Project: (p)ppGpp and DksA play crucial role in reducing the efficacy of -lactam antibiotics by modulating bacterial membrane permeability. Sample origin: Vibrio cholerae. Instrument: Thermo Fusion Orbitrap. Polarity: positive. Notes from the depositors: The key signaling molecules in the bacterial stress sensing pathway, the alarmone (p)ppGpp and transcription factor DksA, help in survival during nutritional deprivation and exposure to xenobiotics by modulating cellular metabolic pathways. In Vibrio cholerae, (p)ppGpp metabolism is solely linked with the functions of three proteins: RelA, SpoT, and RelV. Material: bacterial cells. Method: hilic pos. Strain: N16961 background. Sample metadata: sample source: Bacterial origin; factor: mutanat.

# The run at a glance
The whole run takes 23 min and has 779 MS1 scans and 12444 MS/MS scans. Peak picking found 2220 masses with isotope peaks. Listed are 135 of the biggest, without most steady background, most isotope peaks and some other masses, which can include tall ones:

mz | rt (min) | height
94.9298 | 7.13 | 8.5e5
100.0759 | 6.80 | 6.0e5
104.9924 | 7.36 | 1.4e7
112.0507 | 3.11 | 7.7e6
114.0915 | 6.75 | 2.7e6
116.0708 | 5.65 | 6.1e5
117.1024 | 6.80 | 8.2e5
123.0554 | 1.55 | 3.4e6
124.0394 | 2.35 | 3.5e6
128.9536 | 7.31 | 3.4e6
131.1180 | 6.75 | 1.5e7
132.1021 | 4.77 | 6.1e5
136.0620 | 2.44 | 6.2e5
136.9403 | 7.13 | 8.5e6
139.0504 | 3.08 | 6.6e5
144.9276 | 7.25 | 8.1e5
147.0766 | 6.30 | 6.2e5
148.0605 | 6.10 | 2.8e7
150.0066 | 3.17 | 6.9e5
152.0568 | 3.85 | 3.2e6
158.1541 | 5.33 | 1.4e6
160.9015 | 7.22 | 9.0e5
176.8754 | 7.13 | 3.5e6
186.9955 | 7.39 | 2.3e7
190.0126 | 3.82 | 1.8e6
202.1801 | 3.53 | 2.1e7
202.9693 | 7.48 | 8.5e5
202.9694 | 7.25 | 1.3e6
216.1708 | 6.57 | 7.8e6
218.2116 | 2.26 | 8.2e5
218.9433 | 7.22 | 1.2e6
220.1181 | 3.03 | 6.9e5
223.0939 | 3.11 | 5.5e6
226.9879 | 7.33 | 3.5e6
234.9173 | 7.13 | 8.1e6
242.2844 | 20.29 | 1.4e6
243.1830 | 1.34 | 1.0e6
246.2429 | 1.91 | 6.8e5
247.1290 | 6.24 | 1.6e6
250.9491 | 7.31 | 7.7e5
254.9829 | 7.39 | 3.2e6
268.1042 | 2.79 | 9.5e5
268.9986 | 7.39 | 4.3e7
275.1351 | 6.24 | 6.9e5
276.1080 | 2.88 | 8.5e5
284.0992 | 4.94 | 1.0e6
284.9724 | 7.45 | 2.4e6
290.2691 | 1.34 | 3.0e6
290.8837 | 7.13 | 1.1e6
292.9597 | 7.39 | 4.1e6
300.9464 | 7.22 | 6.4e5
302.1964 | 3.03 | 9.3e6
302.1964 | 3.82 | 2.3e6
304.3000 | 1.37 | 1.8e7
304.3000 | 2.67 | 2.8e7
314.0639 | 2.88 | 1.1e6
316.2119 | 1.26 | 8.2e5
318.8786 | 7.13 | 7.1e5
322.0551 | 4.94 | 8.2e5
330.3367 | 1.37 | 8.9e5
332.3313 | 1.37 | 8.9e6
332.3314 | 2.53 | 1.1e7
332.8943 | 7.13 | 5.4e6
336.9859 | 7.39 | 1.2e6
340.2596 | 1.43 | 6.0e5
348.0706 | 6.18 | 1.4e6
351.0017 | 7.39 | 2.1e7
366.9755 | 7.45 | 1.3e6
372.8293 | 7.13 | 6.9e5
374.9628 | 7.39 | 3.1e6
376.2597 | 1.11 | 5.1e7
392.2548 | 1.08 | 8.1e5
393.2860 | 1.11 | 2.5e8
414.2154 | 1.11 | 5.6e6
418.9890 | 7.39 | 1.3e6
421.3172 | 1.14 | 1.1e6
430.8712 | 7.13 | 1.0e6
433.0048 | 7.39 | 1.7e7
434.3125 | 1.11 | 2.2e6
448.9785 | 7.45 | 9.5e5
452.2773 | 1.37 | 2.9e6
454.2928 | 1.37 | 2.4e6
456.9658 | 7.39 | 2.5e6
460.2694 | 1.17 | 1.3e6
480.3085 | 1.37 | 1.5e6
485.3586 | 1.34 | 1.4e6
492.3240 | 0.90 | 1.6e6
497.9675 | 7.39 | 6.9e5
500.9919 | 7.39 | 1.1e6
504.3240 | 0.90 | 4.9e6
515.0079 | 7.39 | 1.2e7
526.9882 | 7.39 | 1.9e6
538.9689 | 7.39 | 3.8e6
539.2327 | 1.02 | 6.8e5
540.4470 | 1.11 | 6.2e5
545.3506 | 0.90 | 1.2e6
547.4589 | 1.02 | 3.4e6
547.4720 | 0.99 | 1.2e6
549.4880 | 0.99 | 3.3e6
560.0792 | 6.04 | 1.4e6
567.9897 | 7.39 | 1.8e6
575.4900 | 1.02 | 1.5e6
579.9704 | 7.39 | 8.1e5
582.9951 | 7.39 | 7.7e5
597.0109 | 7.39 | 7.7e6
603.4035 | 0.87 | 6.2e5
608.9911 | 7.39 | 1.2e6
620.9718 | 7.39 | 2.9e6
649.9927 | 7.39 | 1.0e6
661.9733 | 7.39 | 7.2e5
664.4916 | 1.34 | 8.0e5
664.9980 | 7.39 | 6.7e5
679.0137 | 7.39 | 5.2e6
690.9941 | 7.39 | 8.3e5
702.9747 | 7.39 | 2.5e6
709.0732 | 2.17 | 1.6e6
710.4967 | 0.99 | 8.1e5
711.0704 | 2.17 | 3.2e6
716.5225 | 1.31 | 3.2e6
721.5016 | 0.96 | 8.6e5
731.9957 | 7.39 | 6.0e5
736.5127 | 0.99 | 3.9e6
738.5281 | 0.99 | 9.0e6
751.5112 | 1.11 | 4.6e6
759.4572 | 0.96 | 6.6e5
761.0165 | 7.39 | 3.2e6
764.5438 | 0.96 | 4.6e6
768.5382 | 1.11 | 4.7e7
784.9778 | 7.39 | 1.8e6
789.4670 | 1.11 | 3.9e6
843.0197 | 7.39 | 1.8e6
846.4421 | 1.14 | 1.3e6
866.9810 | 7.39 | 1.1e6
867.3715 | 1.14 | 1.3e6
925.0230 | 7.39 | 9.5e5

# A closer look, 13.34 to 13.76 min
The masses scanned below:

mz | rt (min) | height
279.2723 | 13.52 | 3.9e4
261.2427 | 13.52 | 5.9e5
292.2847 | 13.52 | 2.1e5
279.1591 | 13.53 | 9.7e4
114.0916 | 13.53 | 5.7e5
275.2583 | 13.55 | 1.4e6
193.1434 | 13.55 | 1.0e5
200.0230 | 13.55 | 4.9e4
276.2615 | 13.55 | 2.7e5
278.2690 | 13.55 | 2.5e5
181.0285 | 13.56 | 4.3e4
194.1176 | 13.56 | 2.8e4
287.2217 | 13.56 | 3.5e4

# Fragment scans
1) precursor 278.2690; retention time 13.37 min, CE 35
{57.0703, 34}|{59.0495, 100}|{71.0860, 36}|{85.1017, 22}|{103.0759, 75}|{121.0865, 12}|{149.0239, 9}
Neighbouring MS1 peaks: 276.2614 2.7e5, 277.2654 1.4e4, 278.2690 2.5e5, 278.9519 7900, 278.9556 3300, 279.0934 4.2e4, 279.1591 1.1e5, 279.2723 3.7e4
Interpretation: [M+NH4]+ of C15H32O3; a weak lead is 1-[2-(2-methoxyethoxy)ethoxy]decane, CCCCCCCCCCOCCOCCOC or something close to it. Confidence 0.52.
Fragment ions: m/z 121.0865 C5H13O3+ (loss of C10H23N); m/z 103.0759 C5H11O2+; m/z 85.1017 C6H13+; m/z 71.0860 C5H11+; m/z 59.0495 C3H7O+; m/z 57.0703 C4H9+

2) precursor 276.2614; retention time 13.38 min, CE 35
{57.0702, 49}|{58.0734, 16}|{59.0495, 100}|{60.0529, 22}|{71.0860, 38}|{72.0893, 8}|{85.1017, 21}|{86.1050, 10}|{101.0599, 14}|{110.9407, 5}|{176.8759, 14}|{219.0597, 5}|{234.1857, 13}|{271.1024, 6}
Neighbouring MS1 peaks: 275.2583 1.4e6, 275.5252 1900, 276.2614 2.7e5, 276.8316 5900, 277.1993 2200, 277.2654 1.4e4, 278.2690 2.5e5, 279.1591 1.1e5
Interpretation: Likely formula C16H34O3 ([M+H]+, ion C16H35O3+). The selected precursor is its M+1 isotope peak. Confidence 0.92.

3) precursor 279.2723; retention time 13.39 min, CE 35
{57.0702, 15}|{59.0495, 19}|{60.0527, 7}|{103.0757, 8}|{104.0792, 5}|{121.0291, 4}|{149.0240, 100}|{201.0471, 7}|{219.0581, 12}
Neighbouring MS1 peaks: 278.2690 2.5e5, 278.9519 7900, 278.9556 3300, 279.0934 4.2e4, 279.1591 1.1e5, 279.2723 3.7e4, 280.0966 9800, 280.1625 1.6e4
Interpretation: Composition C15H36NO3+; not identified further. The selected precursor is its M+1 isotope peak. The spectrum may be mixed.

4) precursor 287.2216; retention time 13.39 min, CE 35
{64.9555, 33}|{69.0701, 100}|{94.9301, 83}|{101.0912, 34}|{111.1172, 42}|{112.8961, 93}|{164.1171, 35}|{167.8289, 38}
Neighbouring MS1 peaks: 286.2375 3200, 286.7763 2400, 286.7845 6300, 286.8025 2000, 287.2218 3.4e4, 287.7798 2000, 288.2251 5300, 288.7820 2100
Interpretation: Best ion formula, uncertain: C16H31O4+. This scan alone may not settle the call. Much of the strong signal is not assigned to this ion.

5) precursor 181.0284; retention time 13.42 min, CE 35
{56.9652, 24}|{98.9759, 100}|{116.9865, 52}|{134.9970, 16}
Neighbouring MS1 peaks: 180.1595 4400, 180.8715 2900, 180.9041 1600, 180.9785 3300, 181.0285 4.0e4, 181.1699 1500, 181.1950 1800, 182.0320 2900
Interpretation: Reads as inorganic or metal-containing ion. Confidence 0.80.

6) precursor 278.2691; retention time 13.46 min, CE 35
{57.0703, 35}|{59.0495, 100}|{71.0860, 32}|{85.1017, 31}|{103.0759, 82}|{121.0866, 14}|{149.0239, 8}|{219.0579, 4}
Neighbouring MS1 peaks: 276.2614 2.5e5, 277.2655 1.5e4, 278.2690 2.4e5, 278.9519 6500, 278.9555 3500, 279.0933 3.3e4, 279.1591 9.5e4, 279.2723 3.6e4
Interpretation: [M+NH4]+ of C15H32O3; a weak lead is 1-[2-(2-methoxyethoxy)ethoxy]decane, CCCCCCCCCCOCCOCCOC or something close to it. Confidence 0.52.
Fragment ions: m/z 121.0866 C5H13O3+ (loss of C10H23N); m/z 103.0759 C5H11O2+; m/z 85.1017 C6H13+; m/z 71.0860 C5H11+; m/z 59.0495 C3H7O+; m/z 57.0703 C4H9+

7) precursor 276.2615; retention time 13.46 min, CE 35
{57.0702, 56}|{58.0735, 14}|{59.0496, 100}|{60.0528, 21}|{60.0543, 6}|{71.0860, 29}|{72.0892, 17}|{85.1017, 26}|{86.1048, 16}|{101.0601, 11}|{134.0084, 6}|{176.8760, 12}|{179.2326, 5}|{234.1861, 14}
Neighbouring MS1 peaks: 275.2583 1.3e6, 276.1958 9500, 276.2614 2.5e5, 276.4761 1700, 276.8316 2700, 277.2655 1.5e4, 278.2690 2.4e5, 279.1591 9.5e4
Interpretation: Likely formula C16H34O3 ([M+H]+, ion C16H35O3+). The selected precursor is its M+1 isotope peak. Confidence 0.92.

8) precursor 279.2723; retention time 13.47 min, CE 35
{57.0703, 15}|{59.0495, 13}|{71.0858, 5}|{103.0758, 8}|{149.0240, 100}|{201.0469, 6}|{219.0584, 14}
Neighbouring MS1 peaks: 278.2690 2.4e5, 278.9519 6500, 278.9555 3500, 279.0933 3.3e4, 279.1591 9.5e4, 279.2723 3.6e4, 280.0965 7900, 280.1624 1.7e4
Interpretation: Composition C15H36NO3+; not identified further. The selected precursor is its M+1 isotope peak. The spectrum may be mixed.

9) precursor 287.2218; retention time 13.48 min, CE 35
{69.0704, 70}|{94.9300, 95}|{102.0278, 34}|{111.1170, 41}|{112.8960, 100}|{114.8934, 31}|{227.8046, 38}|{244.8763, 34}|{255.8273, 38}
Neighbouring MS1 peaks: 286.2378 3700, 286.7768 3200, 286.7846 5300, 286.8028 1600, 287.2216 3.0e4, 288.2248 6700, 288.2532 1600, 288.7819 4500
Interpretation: Best ion formula, uncertain: C16H31O4+. This scan alone may not settle the call. Much of the strong signal is not assigned to this ion.

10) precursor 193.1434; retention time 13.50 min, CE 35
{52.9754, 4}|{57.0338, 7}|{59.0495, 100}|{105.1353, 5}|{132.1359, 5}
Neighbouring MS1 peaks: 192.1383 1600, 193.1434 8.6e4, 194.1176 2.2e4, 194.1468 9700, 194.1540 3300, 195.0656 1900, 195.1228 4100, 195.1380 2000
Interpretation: Composition C9H21O4+; not identified further. Confidence 0.95.
Fragment ions: m/z 59.0495 C3H7O+ (loss of C6H14O3); m/z 57.0338 C3H5O+
Ranked candidates for C9H20O4 [M+H]+: 2-[2-(2-hydroxypropoxy)propoxy]propan-1-ol, CC(O)COC(C)COC(C)CO 23%; CC(CO)OCCCOCCCO (in silico) 5%; something else 72%

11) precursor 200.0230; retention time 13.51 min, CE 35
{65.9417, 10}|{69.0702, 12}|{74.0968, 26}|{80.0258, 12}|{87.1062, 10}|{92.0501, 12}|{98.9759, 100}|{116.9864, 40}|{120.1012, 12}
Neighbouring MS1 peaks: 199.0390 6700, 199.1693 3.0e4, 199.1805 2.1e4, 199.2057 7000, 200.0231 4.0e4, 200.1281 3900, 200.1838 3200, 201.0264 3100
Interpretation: Reads as inorganic or metal-containing ion. This scan alone may not settle the call. Confidence 0.78.

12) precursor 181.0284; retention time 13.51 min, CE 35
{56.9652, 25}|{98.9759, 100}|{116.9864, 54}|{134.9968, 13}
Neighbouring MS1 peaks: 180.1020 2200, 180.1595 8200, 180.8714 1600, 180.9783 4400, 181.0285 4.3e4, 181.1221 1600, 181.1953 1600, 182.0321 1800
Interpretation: Reads as inorganic or metal-containing ion. Confidence 0.80.

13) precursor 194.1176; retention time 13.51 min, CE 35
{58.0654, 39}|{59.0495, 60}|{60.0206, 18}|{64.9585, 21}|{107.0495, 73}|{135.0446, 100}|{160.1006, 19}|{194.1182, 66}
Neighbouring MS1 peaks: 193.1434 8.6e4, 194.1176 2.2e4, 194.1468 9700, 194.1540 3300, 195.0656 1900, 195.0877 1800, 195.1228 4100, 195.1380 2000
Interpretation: Composition C11H16NO2+; not identified further. Confidence 1.00.
Fragment ions: m/z 194.1182 precursor; m/z 135.0446 C8H7O2+ (loss of C3H9N); m/z 107.0495 C7H7O+ (loss of C4H9NO); m/z 59.0495 C3H7O+ (loss of C8H9NO); m/z 58.0654 C3H8N+ (loss of C8H8O2)

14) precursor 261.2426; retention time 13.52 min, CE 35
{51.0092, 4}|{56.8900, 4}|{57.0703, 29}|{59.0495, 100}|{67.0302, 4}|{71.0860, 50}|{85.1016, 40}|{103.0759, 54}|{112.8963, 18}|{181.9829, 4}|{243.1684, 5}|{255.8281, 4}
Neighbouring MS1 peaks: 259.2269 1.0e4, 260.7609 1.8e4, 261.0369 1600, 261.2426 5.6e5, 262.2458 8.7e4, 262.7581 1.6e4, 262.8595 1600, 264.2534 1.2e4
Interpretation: Likely formula C15H32O3 ([M+H]+, ion C15H33O3+). Confidence 0.97. Likely class: Organooxygen compounds.
Fragment ions: m/z 103.0759 C5H11O2+ (loss of C10H22O); m/z 85.1016 C6H13+ (loss of C9H20O3); m/z 71.0860 C5H11+ (loss of C10H22O3); m/z 59.0495 C3H7O+; m/z 57.0703 C4H9+
Ranked candidates for C15H32O3 [M+H]+: 1-[2-(2-methoxyethoxy)ethoxy]decane, CCCCCCCCCCOCCOCCOC 45%; something else 55%

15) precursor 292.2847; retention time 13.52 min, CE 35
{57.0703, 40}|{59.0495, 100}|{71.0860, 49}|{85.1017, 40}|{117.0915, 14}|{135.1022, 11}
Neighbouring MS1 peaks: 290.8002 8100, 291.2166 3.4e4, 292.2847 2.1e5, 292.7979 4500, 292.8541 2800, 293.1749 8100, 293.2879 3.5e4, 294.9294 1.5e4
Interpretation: Likely formula C16H34O3 ([M+NH4]+, ion C16H38NO3+). Confidence 0.95.
Fragment ions: m/z 135.1022 C6H15O3+ (loss of C10H23N); m/z 117.0915 C6H13O2+; m/z 85.1017 C6H13+; m/z 71.0860 C5H11+; m/z 59.0495 C3H7O+; m/z 57.0703 C4H9+

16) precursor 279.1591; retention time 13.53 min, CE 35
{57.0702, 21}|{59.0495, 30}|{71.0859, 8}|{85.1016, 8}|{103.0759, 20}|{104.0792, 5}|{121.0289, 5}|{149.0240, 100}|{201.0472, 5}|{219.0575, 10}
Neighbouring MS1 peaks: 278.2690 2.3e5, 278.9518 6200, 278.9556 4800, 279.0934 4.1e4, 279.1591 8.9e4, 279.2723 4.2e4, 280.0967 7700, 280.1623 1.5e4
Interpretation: Composition C16H23O4+; not identified further. Confidence 1.00. Likely class: Benzene and substituted derivatives.
Fragment ions: m/z 149.0240 C8H5O3+ (loss of C8H18O); m/z 121.0289 C7H5O2+ (loss of C9H18O2); m/z 103.0759 C5H11O2+ (loss of C11H12O2); m/z 85.1016 C6H13+ (loss of C10H10O4); m/z 71.0859 C5H11+; m/z 59.0495 C3H7O+; m/z 57.0702 C4H9+
Ranked candidates for C16H22O4 [M+H]+: Dibutyl phthalate, CCCCOC(=O)c1ccccc1C(=O)OCCCC 29%; Octyl hydrogen phthalate, CCCCCCCCOC(=O)c1ccccc1C(=O)O 6%; Diisobutyl phthalate, CC(C)COC(=O)c1ccccc1C(=O)OCC(C)C 6%; something else 59%

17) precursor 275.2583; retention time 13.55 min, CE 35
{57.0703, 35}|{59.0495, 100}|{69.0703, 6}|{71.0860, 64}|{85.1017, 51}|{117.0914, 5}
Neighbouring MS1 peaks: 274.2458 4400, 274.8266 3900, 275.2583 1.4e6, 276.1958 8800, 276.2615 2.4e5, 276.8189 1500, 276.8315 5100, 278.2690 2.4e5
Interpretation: Likely formula C16H34O3 ([M+H]+, ion C16H35O3+). Confidence 0.99.
Fragment ions: m/z 117.0914 C6H13O2+ (loss of C10H22O); m/z 85.1017 C6H13+ (loss of C10H22O3); m/z 71.0860 C5H11+; m/z 69.0703 C5H9+; m/z 59.0495 C3H7O+; m/z 57.0703 C4H9+
Ranked candidates for C16H34O3 [M+H]+: 1-(1-decoxypropan-2-yloxy)propan-2-ol, CCCCCCCCCCOCC(C)OCC(C)O 11%; CC(C)CCCC(C)CCOCC(C)OCC(C)O (in silico) 8%; something else 81%

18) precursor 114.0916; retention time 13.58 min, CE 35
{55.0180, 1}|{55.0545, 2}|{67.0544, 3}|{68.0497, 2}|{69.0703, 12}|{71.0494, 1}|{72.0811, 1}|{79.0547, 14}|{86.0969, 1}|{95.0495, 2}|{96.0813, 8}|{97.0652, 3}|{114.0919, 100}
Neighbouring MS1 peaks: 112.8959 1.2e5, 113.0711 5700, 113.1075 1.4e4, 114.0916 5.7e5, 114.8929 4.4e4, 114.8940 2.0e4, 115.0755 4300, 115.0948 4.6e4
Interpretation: Composition C6H12NO+; not identified further. Confidence 1.00.
Fragment ions: m/z 114.0919 precursor; m/z 97.0652 C6H9O+ (loss of NH3); m/z 96.0813 C6H10N+ (loss of H2O); m/z 86.0969 C5H12N+ (loss of CO); m/z 79.0547 C6H7+ (loss of H2O + NH3); m/z 72.0811 C4H10N+ (loss of C2H2O); m/z 71.0494 C4H7O+ (loss of C2H5N); m/z 69.0703 C5H9+ (loss of CH3NO); m/z 68.0497 C4H6N+ (loss of C2H6O); m/z 67.0544 C5H7+ (loss of CH5NO); m/z 55.0545 C4H7+ (loss of C2H5NO); m/z 55.0180 C3H3O+ (loss of C3H9N)

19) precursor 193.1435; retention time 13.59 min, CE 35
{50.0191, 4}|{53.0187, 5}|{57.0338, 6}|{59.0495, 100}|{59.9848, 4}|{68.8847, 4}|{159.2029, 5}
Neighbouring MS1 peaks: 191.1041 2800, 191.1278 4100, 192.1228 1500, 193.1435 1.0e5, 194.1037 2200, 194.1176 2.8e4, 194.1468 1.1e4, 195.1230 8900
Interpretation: Likely formula C9H20O4 ([M+H]+, ion C9H21O4+). Confidence 0.95.
Fragment ions: m/z 59.0495 C3H7O+ (loss of C6H14O3); m/z 57.0338 C3H5O+
Ranked candidates for C9H20O4 [M+H]+: 2-[2-(2-hydroxypropoxy)propoxy]propan-1-ol, CC(O)COC(C)COC(C)CO 10%; 3-[3-(3-hydroxypropoxy)propoxy]propan-1-ol, OCCCOCCCOCCCO 7%; something else 83%

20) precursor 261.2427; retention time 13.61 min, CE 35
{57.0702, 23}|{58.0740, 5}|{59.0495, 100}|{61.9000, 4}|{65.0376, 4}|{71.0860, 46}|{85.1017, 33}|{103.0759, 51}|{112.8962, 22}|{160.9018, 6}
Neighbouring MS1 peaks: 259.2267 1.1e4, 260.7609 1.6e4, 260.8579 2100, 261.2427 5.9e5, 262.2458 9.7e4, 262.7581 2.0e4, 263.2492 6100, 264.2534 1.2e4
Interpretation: Likely formula C15H32O3 ([M+H]+, ion C15H33O3+). Confidence 0.97.
Fragment ions: m/z 103.0759 C5H11O2+ (loss of C10H22O); m/z 85.1017 C6H13+ (loss of C9H20O3); m/z 71.0860 C5H11+ (loss of C10H22O3); m/z 59.0495 C3H7O+; m/z 57.0702 C4H9+
Ranked candidates for C15H32O3 [M+H]+: 1-[2-(2-methoxyethoxy)ethoxy]decane, CCCCCCCCCCOCCOCCOC 45%; something else 55%

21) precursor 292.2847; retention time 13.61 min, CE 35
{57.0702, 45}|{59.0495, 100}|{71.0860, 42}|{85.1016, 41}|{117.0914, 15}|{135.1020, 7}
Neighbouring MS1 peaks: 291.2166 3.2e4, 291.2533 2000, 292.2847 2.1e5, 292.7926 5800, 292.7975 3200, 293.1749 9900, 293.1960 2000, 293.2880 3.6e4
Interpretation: Likely formula C16H34O3 ([M+NH4]+, ion C16H38NO3+). Confidence 0.95.
Fragment ions: m/z 135.1020 C6H15O3+ (loss of C10H23N); m/z 117.0914 C6H13O2+; m/z 85.1016 C6H13+; m/z 71.0860 C5H11+; m/z 59.0495 C3H7O+; m/z 57.0702 C4H9+

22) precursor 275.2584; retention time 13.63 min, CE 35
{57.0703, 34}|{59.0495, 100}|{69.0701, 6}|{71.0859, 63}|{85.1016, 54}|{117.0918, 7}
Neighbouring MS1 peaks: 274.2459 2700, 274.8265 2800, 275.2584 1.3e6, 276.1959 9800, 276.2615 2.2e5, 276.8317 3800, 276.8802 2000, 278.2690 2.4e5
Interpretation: Likely formula C16H34O3 ([M+H]+, ion C16H35O3+). Confidence 0.99.
Fragment ions: m/z 117.0918 C6H13O2+ (loss of C10H22O); m/z 85.1016 C6H13+ (loss of C10H22O3); m/z 71.0859 C5H11+; m/z 69.0701 C5H9+; m/z 59.0495 C3H7O+; m/z 57.0703 C4H9+
Ranked candidates for C16H34O3 [M+H]+: 1-(1-decoxypropan-2-yloxy)propan-2-ol, CCCCCCCCCCOCC(C)OCC(C)O 11%; CC(C)CCCC(C)CCOCC(C)OCC(C)O (in silico) 8%; something else 81%

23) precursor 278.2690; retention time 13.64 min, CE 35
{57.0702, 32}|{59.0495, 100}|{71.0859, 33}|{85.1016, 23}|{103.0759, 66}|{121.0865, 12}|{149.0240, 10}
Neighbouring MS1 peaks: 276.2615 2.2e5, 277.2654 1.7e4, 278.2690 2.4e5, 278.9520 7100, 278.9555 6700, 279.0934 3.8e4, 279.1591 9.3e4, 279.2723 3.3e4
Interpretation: [M+NH4]+ of C15H32O3; a weak lead is 1-[2-(2-methoxyethoxy)ethoxy]decane, CCCCCCCCCCOCCOCCOC or something close to it. Confidence 0.52. Likely class: Organooxygen compounds.
Fragment ions: m/z 121.0865 C5H13O3+ (loss of C10H23N); m/z 103.0759 C5H11O2+; m/z 85.1016 C6H13+; m/z 71.0859 C5H11+; m/z 59.0495 C3H7O+; m/z 57.0702 C4H9+

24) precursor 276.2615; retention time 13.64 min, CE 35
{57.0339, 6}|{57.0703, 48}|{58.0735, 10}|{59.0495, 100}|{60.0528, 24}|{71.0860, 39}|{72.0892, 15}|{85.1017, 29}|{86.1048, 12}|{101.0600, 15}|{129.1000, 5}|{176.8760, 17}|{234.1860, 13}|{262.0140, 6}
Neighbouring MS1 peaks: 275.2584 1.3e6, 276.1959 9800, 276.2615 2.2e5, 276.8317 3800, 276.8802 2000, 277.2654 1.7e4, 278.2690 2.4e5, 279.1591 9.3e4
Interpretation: Likely formula C16H34O3 ([M+H]+, ion C16H35O3+). The selected precursor is its M+1 isotope peak. Confidence 0.92.

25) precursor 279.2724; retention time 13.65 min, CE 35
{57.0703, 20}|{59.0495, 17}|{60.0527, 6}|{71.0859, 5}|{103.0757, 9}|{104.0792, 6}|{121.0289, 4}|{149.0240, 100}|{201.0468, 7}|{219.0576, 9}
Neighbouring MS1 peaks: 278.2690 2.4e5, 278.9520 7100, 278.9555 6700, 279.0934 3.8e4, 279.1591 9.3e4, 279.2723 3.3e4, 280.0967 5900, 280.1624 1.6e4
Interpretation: Composition C15H36NO3+; not identified further. The selected precursor is its M+1 isotope peak. The spectrum may be mixed.

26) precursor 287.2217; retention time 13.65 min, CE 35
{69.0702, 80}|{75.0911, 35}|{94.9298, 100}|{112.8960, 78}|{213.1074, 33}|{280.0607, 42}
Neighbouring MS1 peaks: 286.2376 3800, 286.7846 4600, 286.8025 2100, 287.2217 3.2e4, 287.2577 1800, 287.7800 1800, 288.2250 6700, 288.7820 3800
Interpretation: Composition C16H31O4+; not identified further. This scan alone may not settle the call. Much of the strong signal is not assigned to this ion.

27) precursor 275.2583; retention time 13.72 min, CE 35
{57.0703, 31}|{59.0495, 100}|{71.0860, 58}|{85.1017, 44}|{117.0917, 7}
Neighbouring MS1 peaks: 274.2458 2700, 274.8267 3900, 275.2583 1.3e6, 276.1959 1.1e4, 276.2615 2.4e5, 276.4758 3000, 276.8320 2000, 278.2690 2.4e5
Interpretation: Likely formula C16H34O3 ([M+H]+, ion C16H35O3+). Confidence 0.99.
Fragment ions: m/z 117.0917 C6H13O2+ (loss of C10H22O); m/z 85.1017 C6H13+ (loss of C10H22O3); m/z 71.0860 C5H11+; m/z 59.0495 C3H7O+; m/z 57.0703 C4H9+
Ranked candidates for C16H34O3 [M+H]+: 1-(1-decoxypropan-2-yloxy)propan-2-ol, CCCCCCCCCCOCC(C)OCC(C)O 11%; CC(C)CCCC(C)CCOCC(C)OCC(C)O (in silico) 8%; something else 81%

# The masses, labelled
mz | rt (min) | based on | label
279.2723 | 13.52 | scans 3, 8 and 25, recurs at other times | perhaps an isotope peak of C15H36NO3+ (perhaps background, or a peak's tail)
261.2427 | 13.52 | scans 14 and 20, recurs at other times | probably C15H32O3 [M+H]+ (perhaps background, or a peak's tail)
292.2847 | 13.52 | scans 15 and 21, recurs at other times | probably C16H34O3 [M+NH4]+ (perhaps background, or a peak's tail)
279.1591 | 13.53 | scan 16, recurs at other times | C16H23O4+ (perhaps background, or a peak's tail)
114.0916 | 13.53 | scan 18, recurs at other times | C6H12NO+ (perhaps background, or a peak's tail)
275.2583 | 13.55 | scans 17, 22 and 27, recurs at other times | probably C16H34O3 [M+H]+ (perhaps background, or a peak's tail)
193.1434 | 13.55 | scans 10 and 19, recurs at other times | probably C9H20O4 [M+H]+ (perhaps background, or a peak's tail)
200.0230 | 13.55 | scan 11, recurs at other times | probably an inorganic or metal-containing ion (perhaps background, or a peak's tail)
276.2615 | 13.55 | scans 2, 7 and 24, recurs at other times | perhaps an isotope peak of C16H35O3+ (perhaps background, or a peak's tail)
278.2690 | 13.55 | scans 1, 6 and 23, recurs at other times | tentatively 1-[2-(2-methoxyethoxy)ethoxy]decane or an isomer, C15H32O3 [M+NH4]+, usually a lab contaminant (perhaps background, or a peak's tail)
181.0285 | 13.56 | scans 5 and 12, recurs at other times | probably an inorganic or metal-containing ion (perhaps background, or a peak's tail)
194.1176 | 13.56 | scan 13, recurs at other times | C11H16NO2+ (perhaps background, or a peak's tail)
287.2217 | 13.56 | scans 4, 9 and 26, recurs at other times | tentatively C16H31O4+ (the spectrum may be mixed) (perhaps background, or a peak's tail)